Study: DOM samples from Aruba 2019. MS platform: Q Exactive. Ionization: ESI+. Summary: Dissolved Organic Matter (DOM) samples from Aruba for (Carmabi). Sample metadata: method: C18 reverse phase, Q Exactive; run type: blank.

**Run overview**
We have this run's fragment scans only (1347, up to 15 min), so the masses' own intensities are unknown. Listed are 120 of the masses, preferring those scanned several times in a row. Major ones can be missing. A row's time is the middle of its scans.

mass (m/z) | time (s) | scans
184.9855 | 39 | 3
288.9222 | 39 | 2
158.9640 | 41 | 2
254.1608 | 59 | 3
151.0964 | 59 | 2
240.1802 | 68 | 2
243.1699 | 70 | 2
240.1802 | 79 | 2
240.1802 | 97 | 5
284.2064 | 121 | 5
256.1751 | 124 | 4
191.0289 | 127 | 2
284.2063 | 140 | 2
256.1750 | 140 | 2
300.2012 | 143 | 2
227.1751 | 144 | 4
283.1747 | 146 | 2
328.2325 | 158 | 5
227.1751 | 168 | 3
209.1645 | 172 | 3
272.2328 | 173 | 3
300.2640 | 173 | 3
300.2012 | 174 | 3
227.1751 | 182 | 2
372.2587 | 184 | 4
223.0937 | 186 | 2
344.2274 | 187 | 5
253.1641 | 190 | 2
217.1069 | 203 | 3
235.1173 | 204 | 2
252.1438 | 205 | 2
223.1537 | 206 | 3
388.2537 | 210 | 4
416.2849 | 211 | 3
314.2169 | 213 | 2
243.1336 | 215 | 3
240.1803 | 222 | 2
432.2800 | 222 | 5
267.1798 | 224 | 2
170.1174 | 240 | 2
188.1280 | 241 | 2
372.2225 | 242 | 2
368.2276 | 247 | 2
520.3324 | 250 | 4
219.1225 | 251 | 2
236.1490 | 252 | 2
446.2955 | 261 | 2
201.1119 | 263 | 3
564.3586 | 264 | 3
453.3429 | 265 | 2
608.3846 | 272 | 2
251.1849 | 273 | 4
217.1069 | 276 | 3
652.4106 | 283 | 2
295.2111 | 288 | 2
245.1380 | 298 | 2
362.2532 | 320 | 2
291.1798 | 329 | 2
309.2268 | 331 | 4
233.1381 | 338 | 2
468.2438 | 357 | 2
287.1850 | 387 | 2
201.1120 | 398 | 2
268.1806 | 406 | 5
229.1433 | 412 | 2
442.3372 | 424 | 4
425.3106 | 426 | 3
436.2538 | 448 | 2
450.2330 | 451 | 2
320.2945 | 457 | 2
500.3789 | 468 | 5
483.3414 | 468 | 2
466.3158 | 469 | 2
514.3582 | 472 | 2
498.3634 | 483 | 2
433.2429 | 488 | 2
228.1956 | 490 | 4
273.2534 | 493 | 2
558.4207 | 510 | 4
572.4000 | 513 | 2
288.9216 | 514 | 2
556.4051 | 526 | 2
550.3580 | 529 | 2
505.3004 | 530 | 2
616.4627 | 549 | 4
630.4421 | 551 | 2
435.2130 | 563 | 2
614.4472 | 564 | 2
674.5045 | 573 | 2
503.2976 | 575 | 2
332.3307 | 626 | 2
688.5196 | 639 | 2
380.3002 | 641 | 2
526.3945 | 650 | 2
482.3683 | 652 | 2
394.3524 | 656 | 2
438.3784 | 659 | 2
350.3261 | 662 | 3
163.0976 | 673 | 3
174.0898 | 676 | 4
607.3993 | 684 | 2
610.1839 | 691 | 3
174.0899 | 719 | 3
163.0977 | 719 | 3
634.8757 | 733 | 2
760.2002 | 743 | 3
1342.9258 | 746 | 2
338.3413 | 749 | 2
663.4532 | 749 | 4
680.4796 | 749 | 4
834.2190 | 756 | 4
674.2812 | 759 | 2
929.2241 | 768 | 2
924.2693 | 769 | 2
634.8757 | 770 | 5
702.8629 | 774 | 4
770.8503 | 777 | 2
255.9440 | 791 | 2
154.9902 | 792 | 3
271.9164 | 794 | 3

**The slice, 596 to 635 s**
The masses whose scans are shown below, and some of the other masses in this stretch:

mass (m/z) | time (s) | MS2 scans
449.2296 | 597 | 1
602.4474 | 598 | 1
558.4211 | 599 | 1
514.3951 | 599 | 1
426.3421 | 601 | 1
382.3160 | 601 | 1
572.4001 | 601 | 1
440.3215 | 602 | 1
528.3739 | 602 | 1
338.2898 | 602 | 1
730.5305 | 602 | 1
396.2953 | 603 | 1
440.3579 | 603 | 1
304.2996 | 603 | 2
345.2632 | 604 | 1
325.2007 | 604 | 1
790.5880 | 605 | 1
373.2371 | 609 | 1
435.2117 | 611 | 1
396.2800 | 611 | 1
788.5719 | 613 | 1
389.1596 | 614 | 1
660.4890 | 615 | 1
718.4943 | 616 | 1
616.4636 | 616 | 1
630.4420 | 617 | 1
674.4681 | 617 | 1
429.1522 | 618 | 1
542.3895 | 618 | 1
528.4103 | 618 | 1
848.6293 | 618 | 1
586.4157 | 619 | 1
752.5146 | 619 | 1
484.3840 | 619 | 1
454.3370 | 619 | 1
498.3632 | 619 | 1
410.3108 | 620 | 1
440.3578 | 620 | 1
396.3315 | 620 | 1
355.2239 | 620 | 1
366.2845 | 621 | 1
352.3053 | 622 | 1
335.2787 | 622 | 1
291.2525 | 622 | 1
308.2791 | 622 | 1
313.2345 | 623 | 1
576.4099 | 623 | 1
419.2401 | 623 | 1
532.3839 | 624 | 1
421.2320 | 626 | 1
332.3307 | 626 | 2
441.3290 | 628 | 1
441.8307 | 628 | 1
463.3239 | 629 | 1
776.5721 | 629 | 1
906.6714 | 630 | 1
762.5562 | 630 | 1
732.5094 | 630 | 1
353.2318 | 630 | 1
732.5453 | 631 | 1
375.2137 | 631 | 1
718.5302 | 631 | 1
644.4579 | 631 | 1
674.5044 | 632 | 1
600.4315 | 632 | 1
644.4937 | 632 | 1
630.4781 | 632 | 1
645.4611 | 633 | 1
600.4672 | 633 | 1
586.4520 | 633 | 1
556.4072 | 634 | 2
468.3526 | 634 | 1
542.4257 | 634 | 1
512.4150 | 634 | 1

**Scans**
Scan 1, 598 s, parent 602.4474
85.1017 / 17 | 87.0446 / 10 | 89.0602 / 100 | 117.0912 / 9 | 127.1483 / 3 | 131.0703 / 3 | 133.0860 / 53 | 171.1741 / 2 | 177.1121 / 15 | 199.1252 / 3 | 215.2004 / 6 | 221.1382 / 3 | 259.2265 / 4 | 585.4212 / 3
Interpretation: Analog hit: Polidocanol | CCCCCCCCCCCCOCCOCCOCCOCCOCCOCCOCCOCCOCCO | [M+NH4]+ | delta +1.9793 | +O -CH2. Likely C29H60O11, observed as [M+NH4]+. The scaffold is a hypothesis.
Peak formulas, by exact mass:
- 85.1017 C6H13+
- 87.0446 C4H7O2+
- 89.0602 C4H9O2+
- 117.0912 C6H13O2+
- 127.1483 C9H19+
- 131.0703 C6H11O3+
- 133.0860 C6H13O3+
- 171.1741 C11H23O+
- 177.1121 C8H17O4+
- 215.2004 C13H27O2+
- 221.1382 C10H21O5+
- 259.2265 C15H31O3+
- 585.4212 C29H61O11+ (NH3 lost)

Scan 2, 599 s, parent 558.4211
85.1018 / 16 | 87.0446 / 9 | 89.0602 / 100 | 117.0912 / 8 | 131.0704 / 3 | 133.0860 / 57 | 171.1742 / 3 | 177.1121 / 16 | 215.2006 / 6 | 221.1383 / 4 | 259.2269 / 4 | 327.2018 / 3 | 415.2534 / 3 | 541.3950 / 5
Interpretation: Tentatively CCCCCCCCCOCCOCCOCCOCCOCCOCCOCCOCCOCCO (C27H56O10, [M+NH4]+). Likely class: Organooxygen compounds.
Peak formulas, by exact mass:
- 85.1018 C6H13+
- 87.0446 C4H7O2+
- 89.0602 C4H9O2+
- 117.0912 C6H13O2+
- 133.0860 C6H13O3+
- 177.1121 C8H17O4+
- 215.2006 C13H27O2+
- 541.3950 C27H57O10+ (NH3 lost)
Chance of each structure for C27H56O10 [M+NH4]+:
- 0.70 CCCCCCCCCOCCOCCOCCOCCOCCOCCOCCOCCOCCO
- 0.30 none of these

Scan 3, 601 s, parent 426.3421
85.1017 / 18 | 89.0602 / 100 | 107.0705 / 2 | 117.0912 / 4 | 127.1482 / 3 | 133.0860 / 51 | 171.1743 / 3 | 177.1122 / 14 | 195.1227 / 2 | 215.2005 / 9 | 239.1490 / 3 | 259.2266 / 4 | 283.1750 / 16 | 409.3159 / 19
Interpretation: Tentatively CCCCCCCCCOCCOCCOCCOCCOCCOCCO (C21H44O7, [M+NH4]+).
Peak formulas, by exact mass:
- 85.1017 C6H13+
- 89.0602 C4H9O2+
- 133.0860 C6H13O3+
- 177.1122 C8H17O4+
- 215.2005 C13H27O2+
- 283.1750 C12H27O7+
- 409.3159 C21H45O7+ (NH3 lost)
Chance of each structure for C21H44O7 [M+NH4]+:
- 0.66 CCCCCCCCCOCCOCCOCCOCCOCCOCCO
- 0.34 none of these

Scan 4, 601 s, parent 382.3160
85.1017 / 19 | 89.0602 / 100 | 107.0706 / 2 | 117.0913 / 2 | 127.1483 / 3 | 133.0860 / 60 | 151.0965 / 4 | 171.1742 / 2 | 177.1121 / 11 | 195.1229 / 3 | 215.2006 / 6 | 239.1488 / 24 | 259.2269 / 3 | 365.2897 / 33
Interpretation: C19H44NO6+; most likely C19H40O6 as [M+NH4]+. No structure assigned.
Peak formulas, by exact mass:
- 85.1017 C6H13+
- 89.0602 C4H9O2+
- 133.0860 C6H13O3+
- 151.0965 C6H15O4+
- 177.1121 C8H17O4+
- 239.1488 C10H23O6+
- 365.2897 C19H41O6+ (NH3 lost)

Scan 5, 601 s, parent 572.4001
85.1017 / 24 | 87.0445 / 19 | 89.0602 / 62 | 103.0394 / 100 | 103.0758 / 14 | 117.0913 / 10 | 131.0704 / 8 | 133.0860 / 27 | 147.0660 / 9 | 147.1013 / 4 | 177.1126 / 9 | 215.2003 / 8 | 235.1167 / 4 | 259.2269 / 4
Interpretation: C27H58NO11+; most likely C27H54O11 as [M+NH4]+. No structure assigned.
Peak formulas, by exact mass:
- 85.1017 C6H13+
- 87.0445 C4H7O2+
- 89.0602 C4H9O2+
- 103.0394 C4H7O3+
- 103.0758 C5H11O2+
- 117.0913 C6H13O2+
- 131.0704 C6H11O3+
- 133.0860 C6H13O3+
- 147.0660 C6H11O4+
- 147.1013 C7H15O3+
- 177.1126 C8H17O4+
- 215.2003 C13H27O2+
- 259.2269 C15H31O3+
Chance of each structure for C27H54O11 [M+NH4]+:
- 0.21 CCCCCCCCCOCCOCCOCCOCCOCCOCCOCCOCCOCC(=O)O (in silico)
- 0.79 none of these

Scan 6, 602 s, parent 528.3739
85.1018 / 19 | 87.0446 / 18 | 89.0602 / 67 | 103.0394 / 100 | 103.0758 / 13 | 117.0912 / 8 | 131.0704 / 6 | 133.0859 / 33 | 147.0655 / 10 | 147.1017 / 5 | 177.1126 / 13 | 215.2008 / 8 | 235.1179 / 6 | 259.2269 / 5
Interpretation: Tentatively CCCCCCCCCOCCOCCOCCOCCOCCOCCOCCOCC(=O)O (C25H50O10, [M+NH4]+).
Peak formulas, by exact mass:
- 85.1018 C6H13+
- 87.0446 C4H7O2+
- 89.0602 C4H9O2+
- 103.0394 C4H7O3+
- 103.0758 C5H11O2+
- 117.0912 C6H13O2+
- 131.0704 C6H11O3+
- 133.0859 C6H13O3+
- 147.0655 C6H11O4+
- 147.1017 C7H15O3+
- 177.1126 C8H17O4+
- 215.2008 C13H27O2+
- 235.1179 C10H19O6+
- 259.2269 C15H31O3+
Chance of each structure for C25H50O10 [M+NH4]+:
- 0.67 CCCCCCCCCOCCOCCOCCOCCOCCOCCOCCOCC(=O)O
- 0.33 none of these

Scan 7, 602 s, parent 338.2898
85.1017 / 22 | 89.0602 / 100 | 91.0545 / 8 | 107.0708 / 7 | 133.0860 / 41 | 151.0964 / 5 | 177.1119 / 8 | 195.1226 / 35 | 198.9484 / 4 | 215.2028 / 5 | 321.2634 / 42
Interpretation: C17H40NO5+; most likely C17H36O5 as [M+NH4]+. No structure assigned.
Peak formulas, by exact mass:
- 85.1017 C6H13+
- 91.0545 C7H7+
- 107.0708 C4H11O3+
- 151.0964 C6H15O4+
- 195.1226 C8H19O5+
- 321.2634 C17H37O5+ (NH3 lost)
Chance of each structure for C17H36O5 [M+NH4]+:
- 0.34 2-[2-[2-(2-nonoxyethoxy)ethoxy]ethoxy]ethanol, CCCCCCCCCOCCOCCOCCOCCO
- 0.06 2-[2-[2-[2-(7-methyloctoxy)ethoxy]ethoxy]ethoxy]ethanol, CC(C)CCCCCCOCCOCCOCCOCCO
- 0.60 none of these

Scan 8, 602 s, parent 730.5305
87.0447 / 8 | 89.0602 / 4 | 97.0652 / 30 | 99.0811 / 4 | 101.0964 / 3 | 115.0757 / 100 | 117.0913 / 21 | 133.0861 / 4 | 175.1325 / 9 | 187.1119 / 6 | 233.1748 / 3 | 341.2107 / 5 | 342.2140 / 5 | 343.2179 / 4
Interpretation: C36H76NO13+; most likely C36H72O13 as [M+NH4]+. No structure assigned. This scan alone may not settle the call.
Peak formulas, by exact mass:
- 87.0447 C4H7O2+
- 97.0652 C6H9O+
- 115.0757 C6H11O2+
- 117.0913 C6H13O2+
- 133.0861 C6H13O3+
- 175.1325 C9H19O3+
- 187.1119 C13H15O+
- 341.2107 C22H29O3+

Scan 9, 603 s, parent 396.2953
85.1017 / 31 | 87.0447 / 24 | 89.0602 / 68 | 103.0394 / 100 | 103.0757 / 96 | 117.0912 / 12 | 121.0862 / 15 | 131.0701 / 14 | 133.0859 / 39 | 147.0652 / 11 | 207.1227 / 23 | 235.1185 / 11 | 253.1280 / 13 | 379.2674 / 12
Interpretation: C19H42NO7+; most likely C19H38O7 as [M+NH4]+. No structure assigned.
Peak formulas, by exact mass:
- 85.1017 C6H13+
- 87.0447 C4H7O2+
- 89.0602 C4H9O2+
- 103.0394 C4H7O3+
- 103.0757 C5H11O2+
- 117.0912 C6H13O2+
- 121.0862 C5H13O3+
- 131.0701 C6H11O3+
- 133.0859 C6H13O3+
- 147.0652 C6H11O4+
- 207.1227 C9H19O5+
- 253.1280 C10H21O7+
Chance of each structure for C19H38O7 [M+NH4]+:
- 0.18 2-[2-[2-[2-(2-nonoxyethoxy)ethoxy]ethoxy]ethoxy]acetic acid, CCCCCCCCCOCCOCCOCCOCCOCC(=O)O (in silico)
- 0.82 none of these

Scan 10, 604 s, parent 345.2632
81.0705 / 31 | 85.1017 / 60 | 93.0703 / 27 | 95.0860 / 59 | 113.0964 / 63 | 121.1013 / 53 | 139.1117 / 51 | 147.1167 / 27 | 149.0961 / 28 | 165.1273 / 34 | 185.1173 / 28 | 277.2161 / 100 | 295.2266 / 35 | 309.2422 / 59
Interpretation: Tentatively the lipid FA 18:1;O3 methyl ester (C19H36O5, [M+H]+).
Peak formulas, by exact mass:
- 81.0705 C6H9+
- 85.1017 C6H13+
- 93.0703 C7H9+
- 95.0860 C7H11+
- 113.0964 C7H13O+
- 121.1013 C9H13+
- 139.1117 C9H15O+
- 147.1167 C11H15+
- 149.0961 C10H13O+
- 165.1273 C11H17O+
- 185.1173 C10H17O3+
- 277.2161 C18H29O2+
- 295.2266 C18H31O3+
- 309.2422 C19H33O3+ (2 H2O lost)

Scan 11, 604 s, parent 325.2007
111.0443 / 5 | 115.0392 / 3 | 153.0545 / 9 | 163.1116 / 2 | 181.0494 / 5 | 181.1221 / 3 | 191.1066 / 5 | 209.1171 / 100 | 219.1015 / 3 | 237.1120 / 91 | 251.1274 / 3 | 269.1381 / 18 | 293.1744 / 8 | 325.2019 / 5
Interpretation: C18H29O5+; most likely C18H28O5 as [M+H]+. No structure assigned.
Peak formulas, by exact mass:
- 111.0443 C6H7O2+
- 153.0545 C8H9O3+
- 181.0494 C9H9O4+
- 191.1066 C12H15O2+
- 209.1171 C12H17O3+
- 237.1120 C13H17O4+ (C5H12O lost)
- 269.1381 C14H21O5+ (C4H8 lost)
- 293.1744 C17H25O4+ (CH4O lost)
- 325.2019 C18H29O5+ precursor

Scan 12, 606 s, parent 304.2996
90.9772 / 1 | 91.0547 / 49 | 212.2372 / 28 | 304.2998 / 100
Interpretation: Benzododecinium, CCCCCCCCCCCC[N+](C)(C)Cc1ccccc1 or a close isomer (C21H38N, [M]+).
Peak formulas, by exact mass:
- 91.0547 C7H7+
- 212.2372 C14H30N+ (C7H8 lost)
- 304.2998 C21H38N+ precursor

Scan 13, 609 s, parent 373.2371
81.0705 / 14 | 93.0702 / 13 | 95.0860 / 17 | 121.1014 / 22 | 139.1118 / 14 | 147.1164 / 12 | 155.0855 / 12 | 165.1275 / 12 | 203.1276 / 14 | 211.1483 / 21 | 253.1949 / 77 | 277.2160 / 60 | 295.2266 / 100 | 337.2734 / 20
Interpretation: C23H33O4+; most likely C23H32O4 as [M+H]+. No structure assigned.
Peak formulas, by exact mass:
- 81.0705 C6H9+
- 93.0702 C7H9+
- 95.0860 C7H11+
- 121.1014 C9H13+
- 139.1118 C9H15O+
- 147.1164 C11H15+
- 155.0855 C12H11+
- 165.1275 C11H17O+
- 203.1276 C10H19O4+
- 211.1483 C16H19+
- 253.1949 C19H25+
- 277.2160 C18H29O2+ (C5H4O2 lost)

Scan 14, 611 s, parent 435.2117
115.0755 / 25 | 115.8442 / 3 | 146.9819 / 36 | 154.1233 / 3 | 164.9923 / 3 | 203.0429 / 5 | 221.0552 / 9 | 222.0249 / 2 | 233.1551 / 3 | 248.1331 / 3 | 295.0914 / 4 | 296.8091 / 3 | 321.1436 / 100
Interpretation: C18H37NaO8P+; most likely C18H37O8P as [M+Na]+. No structure assigned.
Peak formulas, by exact mass:
- 115.0755 C6H11O2+
- 146.9819 C2H5NaO4P+
- 221.0552 C6H15NaO5P+
- 321.1436 C12H27NaO6P+
Chance of each structure for C18H37O8P [M+Na]+:
- 0.11 bis(2-butoxyethyl) 2-(4-oxobutoxy)ethyl phosphate, CCCCOCCOP(=O)(OCCOCCCC)OCCOCCCC=O
- 0.08 CCCCOCCOP(=O)(OCCOCCCC)OCCOC(=O)CCC (in silico)
- 0.03 CCCCOCCOP(=O)(OCCOCCCC)OCCOC(=O)C(C)C (in silico)
- 0.78 none of these

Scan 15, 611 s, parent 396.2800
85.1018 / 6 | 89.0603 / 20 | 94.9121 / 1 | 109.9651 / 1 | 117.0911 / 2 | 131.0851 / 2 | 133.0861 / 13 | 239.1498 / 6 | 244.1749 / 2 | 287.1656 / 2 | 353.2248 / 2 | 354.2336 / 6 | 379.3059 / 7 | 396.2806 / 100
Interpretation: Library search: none. Formula: undetermined. Losses from the precursor: C3H6 to 354.2336. By mass alone: 133.0861 C6H13O3+, 117.0911 C6H13O2+, 89.0603 C4H9O2+, 85.1018 C6H13+. Often a marker: 133.0861 (polyethylene glycol unit), 89.0603 (polyethylene glycol unit); isomers are possible.

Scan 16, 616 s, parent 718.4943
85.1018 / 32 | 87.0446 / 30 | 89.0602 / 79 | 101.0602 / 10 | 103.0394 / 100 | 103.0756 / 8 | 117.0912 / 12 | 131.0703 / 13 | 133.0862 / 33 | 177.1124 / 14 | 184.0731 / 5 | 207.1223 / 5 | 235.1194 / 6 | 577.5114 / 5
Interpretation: [M+NH4]+ of C34H68O14; probably CCCCCCCCCCOCCOCCOCCOCCOCCOCCOCCOCCOCCOCCOCCOCC(=O)O or a near isomer. Likely class: Carboxylic acids and derivatives.
Peak formulas, by exact mass:
- 85.1018 C6H13+
- 87.0446 C4H7O2+
- 89.0602 C4H9O2+
- 101.0602 C5H9O2+
- 103.0394 C4H7O3+
- 103.0756 C5H11O2+
- 117.0912 C6H13O2+
- 131.0703 C6H11O3+
- 133.0862 C6H13O3+
- 177.1124 C8H17O4+
- 207.1223 C9H19O5+

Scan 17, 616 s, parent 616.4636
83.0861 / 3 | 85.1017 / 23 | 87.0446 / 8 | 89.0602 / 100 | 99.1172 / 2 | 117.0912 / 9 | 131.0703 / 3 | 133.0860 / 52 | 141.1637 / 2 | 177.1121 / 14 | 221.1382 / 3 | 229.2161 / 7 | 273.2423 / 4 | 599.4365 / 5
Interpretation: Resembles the [M+NH4]+ spectrum of Polidocanol (CCCCCCCCCCCCOCCOCCOCCOCCOCCOCCOCCOCCOCCO, m/z 600.4681); the precursor differs by +O. That gives C30H62O11 ([M+NH4]+). Probably an extra oxygen (hydroxylated or oxidized form); the site is not known. The formula is firmer than the structure.
Peak formulas, by exact mass:
- 83.0861 C6H11+
- 85.1017 C6H13+
- 87.0446 C4H7O2+
- 89.0602 C4H9O2+
- 99.1172 C7H15+
- 117.0912 C6H13O2+
- 131.0703 C6H11O3+
- 133.0860 C6H13O3+
- 177.1121 C8H17O4+
- 221.1382 C10H21O5+
- 229.2161 C14H29O2+
- 273.2423 C16H33O3+
- 599.4365 C30H63O11+ (NH3 lost)

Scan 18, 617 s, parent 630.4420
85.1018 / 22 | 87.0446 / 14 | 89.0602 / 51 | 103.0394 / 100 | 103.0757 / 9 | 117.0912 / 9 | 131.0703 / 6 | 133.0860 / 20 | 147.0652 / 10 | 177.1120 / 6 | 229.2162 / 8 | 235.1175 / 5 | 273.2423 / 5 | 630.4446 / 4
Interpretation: [M+NH4]+ of C30H60O12; a weak lead is CCCCCCCCCCOCCOCCOCCOCCOCCOCCOCCOCCOCCOCC(=O)O or something close to it. Likely class: Carboxylic acids and derivatives.
Peak formulas, by exact mass:
- 85.1018 C6H13+
- 87.0446 C4H7O2+
- 89.0602 C4H9O2+
- 103.0394 C4H7O3+
- 103.0757 C5H11O2+
- 117.0912 C6H13O2+
- 131.0703 C6H11O3+
- 133.0860 C6H13O3+
- 147.0652 C6H11O4+
- 177.1120 C8H17O4+
- 229.2162 C14H29O2+
- 235.1175 C10H19O6+
- 273.2423 C16H33O3+
- 630.4446 C30H64NO12+ precursor

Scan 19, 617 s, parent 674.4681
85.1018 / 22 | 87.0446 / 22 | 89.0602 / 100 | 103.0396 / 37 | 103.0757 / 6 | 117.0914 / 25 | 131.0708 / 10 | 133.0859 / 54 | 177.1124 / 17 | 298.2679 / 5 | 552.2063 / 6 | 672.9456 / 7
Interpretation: [M+NH4]+ of C32H64O13; a weak lead is CCCCCCCCCCOCCOCCOCCOCCOCCOCCOCCOCCOCCOCCOCC(=O)O or something close to it.
Peak formulas, by exact mass:
- 85.1018 C6H13+
- 87.0446 C4H7O2+
- 89.0602 C4H9O2+
- 103.0396 C4H7O3+
- 103.0757 C5H11O2+
- 117.0914 C6H13O2+
- 131.0708 C6H11O3+
- 133.0859 C6H13O3+
- 177.1124 C8H17O4+

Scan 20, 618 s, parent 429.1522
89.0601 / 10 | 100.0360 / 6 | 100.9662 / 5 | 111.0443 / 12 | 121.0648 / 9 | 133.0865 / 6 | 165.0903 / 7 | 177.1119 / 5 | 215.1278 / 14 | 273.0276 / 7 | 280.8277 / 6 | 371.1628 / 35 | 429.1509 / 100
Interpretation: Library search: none. Formula: undetermined. By mass alone: 133.0865 C6H13O3+, 121.0648 C8H9O+, 111.0443 C6H7O2+, 89.0601 C4H9O2+. Often a marker: 133.0865 (polyethylene glycol unit), 89.0601 (polyethylene glycol unit); isomers are possible.

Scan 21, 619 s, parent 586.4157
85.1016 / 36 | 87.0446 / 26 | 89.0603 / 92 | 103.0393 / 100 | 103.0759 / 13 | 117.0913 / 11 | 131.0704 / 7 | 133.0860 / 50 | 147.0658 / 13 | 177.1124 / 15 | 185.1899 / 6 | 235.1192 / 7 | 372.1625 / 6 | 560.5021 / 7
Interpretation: [M+NH4]+ of C28H56O11; a weak lead is CCCCCCCCCCOCCOCCOCCOCCOCCOCCOCCOCCOCC(=O)O or something close to it.
Peak formulas, by exact mass:
- 85.1016 C6H13+
- 87.0446 C4H7O2+
- 89.0603 C4H9O2+
- 103.0393 C4H7O3+
- 103.0759 C5H11O2+
- 117.0913 C6H13O2+
- 131.0704 C6H11O3+
- 133.0860 C6H13O3+
- 147.0658 C6H11O4+
- 177.1124 C8H17O4+
- 185.1899 C12H25O+

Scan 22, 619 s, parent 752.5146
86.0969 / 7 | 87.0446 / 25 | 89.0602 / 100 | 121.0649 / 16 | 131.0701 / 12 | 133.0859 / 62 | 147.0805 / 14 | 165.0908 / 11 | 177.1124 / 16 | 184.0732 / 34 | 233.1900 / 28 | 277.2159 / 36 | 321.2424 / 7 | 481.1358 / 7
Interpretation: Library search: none. Tentative formulas, best first: C38H74NO13+, score 0.84. Assuming C38H74NO13+: assigned ions: 321.2424 C20H33O3+, 277.2159 C18H29O2+, 233.1900 C16H25O+, 177.1124 C8H17O4+, 165.0908 C10H13O2+, 147.0805 C10H11O+, 133.0859 C6H13O3+, 131.0701 C6H11O3+, 121.0649 C8H9O+, 89.0602 C4H9O2+, 87.0446 C4H7O2+.

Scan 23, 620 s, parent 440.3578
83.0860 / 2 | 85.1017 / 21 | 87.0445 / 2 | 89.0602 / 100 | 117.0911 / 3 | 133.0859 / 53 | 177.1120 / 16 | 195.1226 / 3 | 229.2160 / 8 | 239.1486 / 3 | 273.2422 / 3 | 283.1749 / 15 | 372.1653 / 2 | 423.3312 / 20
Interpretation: C22H50NO7+; most likely C22H46O7 as [M+NH4]+. No structure assigned. Likely class: Organooxygen compounds.
Peak formulas, by exact mass:
- 85.1017 C6H13+
- 89.0602 C4H9O2+
- 133.0859 C6H13O3+
- 177.1120 C8H17O4+
- 229.2160 C14H29O2+
- 283.1749 C12H27O7+
- 423.3312 C22H47O7+ (NH3 lost)
Chance of each structure for C22H46O7 [M+NH4]+:
- 0.45 CCCCCCCCCCOCCOCCOCCOCCOCCOCCO
- 0.06 CC(C)CCCCCCCOCCOCCOCCOCCOCCOCCO
- 0.49 none of these

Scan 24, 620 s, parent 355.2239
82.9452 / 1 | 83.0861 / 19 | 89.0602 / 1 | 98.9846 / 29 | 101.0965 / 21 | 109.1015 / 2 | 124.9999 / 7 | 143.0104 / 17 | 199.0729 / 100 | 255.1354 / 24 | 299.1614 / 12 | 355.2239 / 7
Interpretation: C16H36O6P+; most likely C16H35O6P as [M+H]+. No structure assigned. Likely class: Organic phosphoric acids and derivatives.
Peak formulas, by exact mass:
- 83.0861 C6H11+
- 98.9846 H4O4P+
- 101.0965 C6H13O+
- 124.9999 C2H6O4P+
- 143.0104 C2H8O5P+
- 199.0729 C6H16O5P+
- 255.1354 C10H24O5P+
- 299.1614 C12H28O6P+ (C4H8 lost)
- 355.2239 C16H36O6P+ precursor
Chance of each structure for C16H35O6P [M+H]+:
- 0.22 CCCCOCCOP(=O)(OCCCC)OCCOCCCC (in silico)
- 0.78 none of these

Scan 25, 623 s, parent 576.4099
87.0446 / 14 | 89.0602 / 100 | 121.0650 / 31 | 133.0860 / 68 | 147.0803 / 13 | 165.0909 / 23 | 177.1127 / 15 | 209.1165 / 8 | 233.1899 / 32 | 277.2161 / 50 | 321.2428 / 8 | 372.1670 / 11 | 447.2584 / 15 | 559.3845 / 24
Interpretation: Tentatively Anapoe-X-114, CC(C)(C)CC(C)(C)c1ccc(OCCOCCOCCOCCOCCOCCOCCOCCO)cc1 (C30H54O9, [M+NH4]+).
Peak formulas, by exact mass:
- 87.0446 C4H7O2+
- 89.0602 C4H9O2+
- 121.0650 C8H9O+
- 133.0860 C6H13O3+
- 147.0803 C10H11O+
- 165.0909 C10H13O2+
- 177.1127 C8H17O4+
- 209.1165 C12H17O3+
- 233.1899 C16H25O+
- 277.2161 C18H29O2+
- 447.2584 C22H39O9+
- 559.3845 C30H55O9+ (NH3 lost)
Chance of each structure for C30H54O9 [M+NH4]+:
- 0.53 Anapoe-X-114, CC(C)(C)CC(C)(C)c1ccc(OCCOCCOCCOCCOCCOCCOCCOCCO)cc1
- 0.11 CCCCCCCCc1ccc(OCCOCCOCCOCCOCCOCCOCCOCCO)cc1
- 0.36 none of these

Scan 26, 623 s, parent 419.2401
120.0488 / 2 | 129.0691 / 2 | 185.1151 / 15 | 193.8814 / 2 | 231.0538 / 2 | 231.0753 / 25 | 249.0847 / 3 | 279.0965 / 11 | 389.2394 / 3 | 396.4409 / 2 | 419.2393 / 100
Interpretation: Best ion formula, uncertain: C22H36NaO6+. Another ion of the same compound would help confirm this.

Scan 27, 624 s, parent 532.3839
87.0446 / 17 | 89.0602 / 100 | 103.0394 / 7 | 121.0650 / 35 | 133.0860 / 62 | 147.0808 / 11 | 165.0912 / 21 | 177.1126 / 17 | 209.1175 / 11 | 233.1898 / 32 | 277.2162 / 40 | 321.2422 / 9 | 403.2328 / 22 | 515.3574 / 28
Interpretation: Likely CC(C)(C)CC(C)(C)c1ccc(OCCOCCOCCOCCOCCOCCOCCO)cc1 (C28H50O8, [M+NH4]+). Likely class: Benzene and substituted derivatives.
Peak formulas, by exact mass:
- 87.0446 C4H7O2+
- 103.0394 C4H7O3+
- 121.0650 C8H9O+
- 147.0808 C10H11O+
- 165.0912 C10H13O2+
- 209.1175 C12H17O3+
- 233.1898 C16H25O+ (*CCOc1ccc(C(C)(C)CC(C)(C)C)cc1)
- 277.2162 C18H29O2+ (*CCOCCOc1ccc(C(C)(C)CC(C)(C)C)cc1)
- 403.2328 C20H35O8+ (*c1ccc(OCCOCCOCCOCCOCCOCCOCCO)cc1)
- 515.3574 C28H51O8+ (NH3 lost)
Chance of each structure for C28H50O8 [M+NH4]+:
- 0.77 CC(C)(C)CC(C)(C)c1ccc(OCCOCCOCCOCCOCCOCCOCCO)cc1
- 0.23 none of these

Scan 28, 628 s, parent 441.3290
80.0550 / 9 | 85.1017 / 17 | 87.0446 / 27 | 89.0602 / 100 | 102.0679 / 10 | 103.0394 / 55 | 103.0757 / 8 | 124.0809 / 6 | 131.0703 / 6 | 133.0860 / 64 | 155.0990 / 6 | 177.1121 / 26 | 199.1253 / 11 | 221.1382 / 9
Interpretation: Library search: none. Formula: undetermined. By mass alone: 133.0860 C6H13O3+, 131.0703 C6H11O3+, 103.0757 C5H11O2+, 103.0394 C4H7O3+, 89.0602 C4H9O2+, 87.0446 C4H7O2+, 85.1017 C6H13+. Often a marker: 133.0860 (polyethylene glycol unit), 89.0602 (polyethylene glycol unit); isomers are possible.

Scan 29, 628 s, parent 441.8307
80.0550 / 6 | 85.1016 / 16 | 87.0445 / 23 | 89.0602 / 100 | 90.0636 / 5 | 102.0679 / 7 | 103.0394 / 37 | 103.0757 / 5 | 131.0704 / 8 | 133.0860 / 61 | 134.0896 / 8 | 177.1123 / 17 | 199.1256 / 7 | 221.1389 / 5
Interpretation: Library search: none. Formula: undetermined. By mass alone: 133.0860 C6H13O3+, 131.0704 C6H11O3+, 103.0757 C5H11O2+, 103.0394 C4H7O3+, 89.0602 C4H9O2+, 87.0445 C4H7O2+, 85.1016 C6H13+. Often a marker: 133.0860 (polyethylene glycol unit), 89.0602 (polyethylene glycol unit); isomers are possible.

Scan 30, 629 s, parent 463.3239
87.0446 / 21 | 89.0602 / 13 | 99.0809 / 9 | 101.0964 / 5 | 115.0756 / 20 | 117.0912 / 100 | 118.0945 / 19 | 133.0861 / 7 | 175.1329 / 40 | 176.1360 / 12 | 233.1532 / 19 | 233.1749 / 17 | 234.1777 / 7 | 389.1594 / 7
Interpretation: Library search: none. Tentative formulas, best first: C28H47O3S+, score 0.54. Assuming C28H47O3S+: assigned ions: 233.1532 C15H21O2+, 175.1329 C9H19O3+, 117.0912 C6H13O2+, 115.0756 C6H11O2+, 101.0964 C6H13O+, 99.0809 C6H11O+, 87.0446 C4H7O2+.

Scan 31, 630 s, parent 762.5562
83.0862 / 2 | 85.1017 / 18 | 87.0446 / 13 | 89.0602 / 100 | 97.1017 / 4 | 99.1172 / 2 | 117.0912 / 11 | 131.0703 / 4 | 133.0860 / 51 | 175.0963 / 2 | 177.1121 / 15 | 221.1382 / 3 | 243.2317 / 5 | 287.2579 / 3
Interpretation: Best ion formula, uncertain: C37H80NO14+.
Peak formulas, by exact mass:
- 85.1017 C6H13+
- 87.0446 C4H7O2+
- 89.0602 C4H9O2+
- 117.0912 C6H13O2+
- 133.0860 C6H13O3+
- 177.1121 C8H17O4+
- 243.2317 C15H31O2+
Chance of each structure for C37H76O14 [M+NH4]+:
- 0.12 CCCCCCCCCCOCC(C)OCCOCCOCCOCCOCCOCCOCCOCCOCCOCCOCCOCCO (in silico)
- 0.03 CCCCCCCCCCCOCCOCCOCCOCCOCCOCCOCCOCCOCCOCCOCCOCCOCCO
- 0.85 none of these

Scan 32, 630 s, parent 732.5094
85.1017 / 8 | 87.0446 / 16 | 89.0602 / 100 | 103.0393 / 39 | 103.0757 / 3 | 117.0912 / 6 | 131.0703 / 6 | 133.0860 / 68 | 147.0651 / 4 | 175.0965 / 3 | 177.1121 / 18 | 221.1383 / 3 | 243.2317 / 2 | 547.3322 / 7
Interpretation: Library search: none. Tentative formulas, best first: C35H74NO14+, score 0.38. By mass alone: 133.0860 C6H13O3+, 131.0703 C6H11O3+, 117.0912 C6H13O2+, 103.0393 C4H7O3+, 89.0602 C4H9O2+, 87.0446 C4H7O2+, 85.1017 C6H13+. Often a marker: 133.0860 (polyethylene glycol unit), 89.0602 (polyethylene glycol unit); isomers are possible.

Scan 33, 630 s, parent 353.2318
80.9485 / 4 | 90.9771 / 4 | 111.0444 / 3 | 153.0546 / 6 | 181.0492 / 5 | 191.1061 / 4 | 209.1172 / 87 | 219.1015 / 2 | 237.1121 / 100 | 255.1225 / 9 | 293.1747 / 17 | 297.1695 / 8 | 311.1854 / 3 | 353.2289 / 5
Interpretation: C20H33O5+; most likely C20H32O5 as [M+H]+. No structure assigned.
Peak formulas, by exact mass:
- 153.0546 C8H9O3+
- 181.0492 C9H9O4+
- 191.1061 C12H15O2+
- 209.1172 C12H17O3+
- 237.1121 C13H17O4+
- 255.1225 C13H19O5+ (C7H14 lost)
- 293.1747 C17H25O4+ (C3H8O lost)
- 297.1695 C16H25O5+ (C4H8 lost)
- 353.2289 C20H33O5+ precursor

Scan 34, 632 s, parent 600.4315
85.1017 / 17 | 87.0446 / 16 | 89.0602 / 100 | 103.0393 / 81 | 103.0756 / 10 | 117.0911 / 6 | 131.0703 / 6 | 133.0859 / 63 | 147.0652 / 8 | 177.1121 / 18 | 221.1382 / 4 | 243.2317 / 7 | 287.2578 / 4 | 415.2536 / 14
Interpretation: C29H62NO11+; most likely C29H58O11 as [M+NH4]+. No structure assigned.
Peak formulas, by exact mass:
- 85.1017 C6H13+
- 87.0446 C4H7O2+
- 89.0602 C4H9O2+
- 103.0393 C4H7O3+
- 103.0756 C5H11O2+
- 117.0911 C6H13O2+
- 131.0703 C6H11O3+
- 133.0859 C6H13O3+
- 147.0652 C6H11O4+
- 177.1121 C8H17O4+
- 243.2317 C15H31O2+
- 415.2536 C18H39O10+

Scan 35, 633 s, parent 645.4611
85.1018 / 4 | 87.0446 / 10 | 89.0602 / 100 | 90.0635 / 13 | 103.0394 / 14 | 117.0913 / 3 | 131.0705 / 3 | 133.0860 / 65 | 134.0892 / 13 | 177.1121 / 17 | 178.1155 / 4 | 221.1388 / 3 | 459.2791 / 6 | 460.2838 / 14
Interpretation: C31H66NO12+; most likely C31H62O12 as [M+NH4]+. No structure assigned. What was isolated is the M+1 isotope of that ion.

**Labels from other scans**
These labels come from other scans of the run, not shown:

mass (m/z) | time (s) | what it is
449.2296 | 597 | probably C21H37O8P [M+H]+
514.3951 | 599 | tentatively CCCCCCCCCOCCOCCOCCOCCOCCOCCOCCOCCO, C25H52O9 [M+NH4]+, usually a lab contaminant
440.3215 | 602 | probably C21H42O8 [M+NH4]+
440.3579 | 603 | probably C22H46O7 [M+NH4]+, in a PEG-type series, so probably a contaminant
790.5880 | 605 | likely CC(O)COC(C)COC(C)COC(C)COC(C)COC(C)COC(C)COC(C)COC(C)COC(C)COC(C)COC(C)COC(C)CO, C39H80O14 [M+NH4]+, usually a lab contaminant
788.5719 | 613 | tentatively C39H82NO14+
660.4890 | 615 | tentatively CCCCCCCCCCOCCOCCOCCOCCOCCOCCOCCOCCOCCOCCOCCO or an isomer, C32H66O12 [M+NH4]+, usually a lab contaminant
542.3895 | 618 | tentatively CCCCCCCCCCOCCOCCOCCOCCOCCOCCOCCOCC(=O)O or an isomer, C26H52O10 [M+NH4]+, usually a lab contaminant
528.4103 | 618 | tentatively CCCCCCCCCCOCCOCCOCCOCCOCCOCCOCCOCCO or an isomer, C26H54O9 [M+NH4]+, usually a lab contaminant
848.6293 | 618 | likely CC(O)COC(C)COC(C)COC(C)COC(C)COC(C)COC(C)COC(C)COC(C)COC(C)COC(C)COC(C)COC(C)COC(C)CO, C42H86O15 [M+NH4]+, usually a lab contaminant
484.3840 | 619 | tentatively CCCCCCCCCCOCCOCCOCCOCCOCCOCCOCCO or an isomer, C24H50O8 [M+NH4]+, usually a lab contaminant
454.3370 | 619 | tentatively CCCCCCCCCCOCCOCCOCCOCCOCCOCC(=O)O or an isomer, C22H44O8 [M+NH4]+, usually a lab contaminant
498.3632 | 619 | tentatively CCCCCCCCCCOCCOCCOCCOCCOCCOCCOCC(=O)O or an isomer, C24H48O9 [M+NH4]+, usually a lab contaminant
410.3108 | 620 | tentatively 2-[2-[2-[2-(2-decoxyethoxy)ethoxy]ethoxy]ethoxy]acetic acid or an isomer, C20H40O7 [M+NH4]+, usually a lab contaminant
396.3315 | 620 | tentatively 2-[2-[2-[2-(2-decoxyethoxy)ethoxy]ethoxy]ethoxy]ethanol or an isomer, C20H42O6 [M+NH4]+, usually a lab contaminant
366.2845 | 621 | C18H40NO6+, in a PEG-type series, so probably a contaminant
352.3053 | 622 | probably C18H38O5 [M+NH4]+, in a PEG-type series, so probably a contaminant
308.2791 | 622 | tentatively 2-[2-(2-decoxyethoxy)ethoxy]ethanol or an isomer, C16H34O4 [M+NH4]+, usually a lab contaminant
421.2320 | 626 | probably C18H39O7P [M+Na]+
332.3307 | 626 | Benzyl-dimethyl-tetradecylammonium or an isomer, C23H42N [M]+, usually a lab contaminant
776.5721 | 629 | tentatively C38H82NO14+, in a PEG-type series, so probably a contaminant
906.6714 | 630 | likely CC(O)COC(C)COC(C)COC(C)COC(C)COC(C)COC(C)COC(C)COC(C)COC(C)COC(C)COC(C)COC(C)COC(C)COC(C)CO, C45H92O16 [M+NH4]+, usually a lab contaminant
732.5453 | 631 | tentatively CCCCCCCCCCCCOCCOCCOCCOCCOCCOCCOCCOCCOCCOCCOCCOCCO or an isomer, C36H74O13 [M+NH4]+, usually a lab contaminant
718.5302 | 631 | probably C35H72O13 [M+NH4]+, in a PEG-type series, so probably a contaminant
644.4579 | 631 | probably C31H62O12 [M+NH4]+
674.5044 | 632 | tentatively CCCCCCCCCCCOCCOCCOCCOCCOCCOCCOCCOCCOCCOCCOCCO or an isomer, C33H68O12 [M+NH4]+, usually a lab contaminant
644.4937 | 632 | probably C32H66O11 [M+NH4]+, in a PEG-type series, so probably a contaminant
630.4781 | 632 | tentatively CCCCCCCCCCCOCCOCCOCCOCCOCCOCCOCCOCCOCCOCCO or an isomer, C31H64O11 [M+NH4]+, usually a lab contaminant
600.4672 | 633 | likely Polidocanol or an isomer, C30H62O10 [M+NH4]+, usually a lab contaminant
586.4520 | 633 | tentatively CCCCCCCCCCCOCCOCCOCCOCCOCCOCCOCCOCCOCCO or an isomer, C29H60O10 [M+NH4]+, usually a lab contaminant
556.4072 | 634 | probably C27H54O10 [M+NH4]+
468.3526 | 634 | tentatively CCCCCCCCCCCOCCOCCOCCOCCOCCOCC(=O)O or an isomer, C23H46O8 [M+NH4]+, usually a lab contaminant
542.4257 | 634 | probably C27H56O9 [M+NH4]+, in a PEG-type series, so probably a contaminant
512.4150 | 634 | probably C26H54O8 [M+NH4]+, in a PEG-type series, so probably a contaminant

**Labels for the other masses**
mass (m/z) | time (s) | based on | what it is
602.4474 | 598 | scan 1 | probably C29H60O11 [M+NH4]+
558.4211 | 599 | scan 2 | tentatively CCCCCCCCCOCCOCCOCCOCCOCCOCCOCCOCCOCCO, C27H56O10 [M+NH4]+, usually a lab contaminant
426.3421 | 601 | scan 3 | tentatively CCCCCCCCCOCCOCCOCCOCCOCCOCCO, C21H44O7 [M+NH4]+, usually a lab contaminant
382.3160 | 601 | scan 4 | probably C19H40O6 [M+NH4]+
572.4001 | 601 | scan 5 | probably C27H54O11 [M+NH4]+
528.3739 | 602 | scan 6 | tentatively CCCCCCCCCOCCOCCOCCOCCOCCOCCOCCOCC(=O)O, C25H50O10 [M+NH4]+, usually a lab contaminant
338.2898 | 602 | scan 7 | probably C17H36O5 [M+NH4]+
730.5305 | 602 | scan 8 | probably C36H72O13 [M+NH4]+
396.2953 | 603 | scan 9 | probably C19H38O7 [M+NH4]+
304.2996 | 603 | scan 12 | Benzododecinium or an isomer, C21H38N [M]+, usually a lab contaminant
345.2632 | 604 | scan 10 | tentatively FA 18:1;O3 methyl ester, C19H36O5 [M+H]+
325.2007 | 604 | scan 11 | probably C18H28O5 [M+H]+
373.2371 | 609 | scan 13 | probably C23H32O4 [M+H]+
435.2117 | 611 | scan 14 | probably C18H37O8P [M+Na]+
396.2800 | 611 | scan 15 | unassigned
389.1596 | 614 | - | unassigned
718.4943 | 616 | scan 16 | likely CCCCCCCCCCOCCOCCOCCOCCOCCOCCOCCOCCOCCOCCOCCOCC(=O)O or an isomer, C34H68O14 [M+NH4]+, usually a lab contaminant
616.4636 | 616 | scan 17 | probably C30H62O11 [M+NH4]+, in a PEG-type series, so probably a contaminant
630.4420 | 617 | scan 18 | tentatively CCCCCCCCCCOCCOCCOCCOCCOCCOCCOCCOCCOCCOCC(=O)O or an isomer, C30H60O12 [M+NH4]+, usually a lab contaminant
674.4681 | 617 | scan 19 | tentatively CCCCCCCCCCOCCOCCOCCOCCOCCOCCOCCOCCOCCOCCOCC(=O)O or an isomer, C32H64O13 [M+NH4]+, usually a lab contaminant
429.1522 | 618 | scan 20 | unassigned
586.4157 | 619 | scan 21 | tentatively CCCCCCCCCCOCCOCCOCCOCCOCCOCCOCCOCCOCC(=O)O or an isomer, C28H56O11 [M+NH4]+, usually a lab contaminant
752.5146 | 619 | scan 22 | unassigned
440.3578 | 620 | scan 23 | probably C22H46O7 [M+NH4]+, in a PEG-type series, so probably a contaminant
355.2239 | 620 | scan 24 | probably C16H35O6P [M+H]+
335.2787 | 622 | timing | probably [M+H]+ of the molecule that gives 352.3053 (C18H38O5), in a PEG-type series, so probably a contaminant
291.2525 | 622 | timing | probably [M+H]+ of the molecule that gives 308.2791 (tentatively 2-[2-(2-decoxyethoxy)ethoxy]ethanol or an isomer), usually a lab contaminant
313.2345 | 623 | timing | probably [M+Na]+ of the molecule that gives 308.2791 (tentatively 2-[2-(2-decoxyethoxy)ethoxy]ethanol or an isomer), usually a lab contaminant
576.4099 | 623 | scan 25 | tentatively Anapoe-X-114, C30H54O9 [M+NH4]+, usually a lab contaminant
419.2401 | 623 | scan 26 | tentatively C22H36NaO6+
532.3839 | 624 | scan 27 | likely CC(C)(C)CC(C)(C)c1ccc(OCCOCCOCCOCCOCCOCCOCCO)cc1, C28H50O8 [M+NH4]+, usually a lab contaminant
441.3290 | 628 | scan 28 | unassigned
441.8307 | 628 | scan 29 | unassigned
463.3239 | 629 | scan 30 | unassigned
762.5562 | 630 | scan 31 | tentatively C37H80NO14+, in a PEG-type series, so probably a contaminant
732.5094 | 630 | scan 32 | unassigned
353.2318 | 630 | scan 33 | probably C20H32O5 [M+H]+
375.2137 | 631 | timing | probably [M+Na]+ of the molecule that gives 353.2318 (C20H32O5)
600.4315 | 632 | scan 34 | probably C29H58O11 [M+NH4]+
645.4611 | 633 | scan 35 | perhaps an isotope peak of C31H66NO12+

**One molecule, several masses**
- At 622 s, 2 masses probably come from one molecule, C18H38O5, in a PEG-type series, so probably a contaminant: 352.3053 [M+NH4]+ and 335.2787 [M+H]+.
- At 622 s, 3 masses probably come from one molecule, tentatively 2-[2-(2-decoxyethoxy)ethoxy]ethanol or an isomer (C16H34O4), usually a lab contaminant: 308.2791 [M+NH4]+, 291.2525 [M+H]+ and 313.2345 [M+Na]+.
- At 630 s, 2 masses probably come from one molecule, C20H32O5: 353.2318 [M+H]+ and 375.2137 [M+Na]+.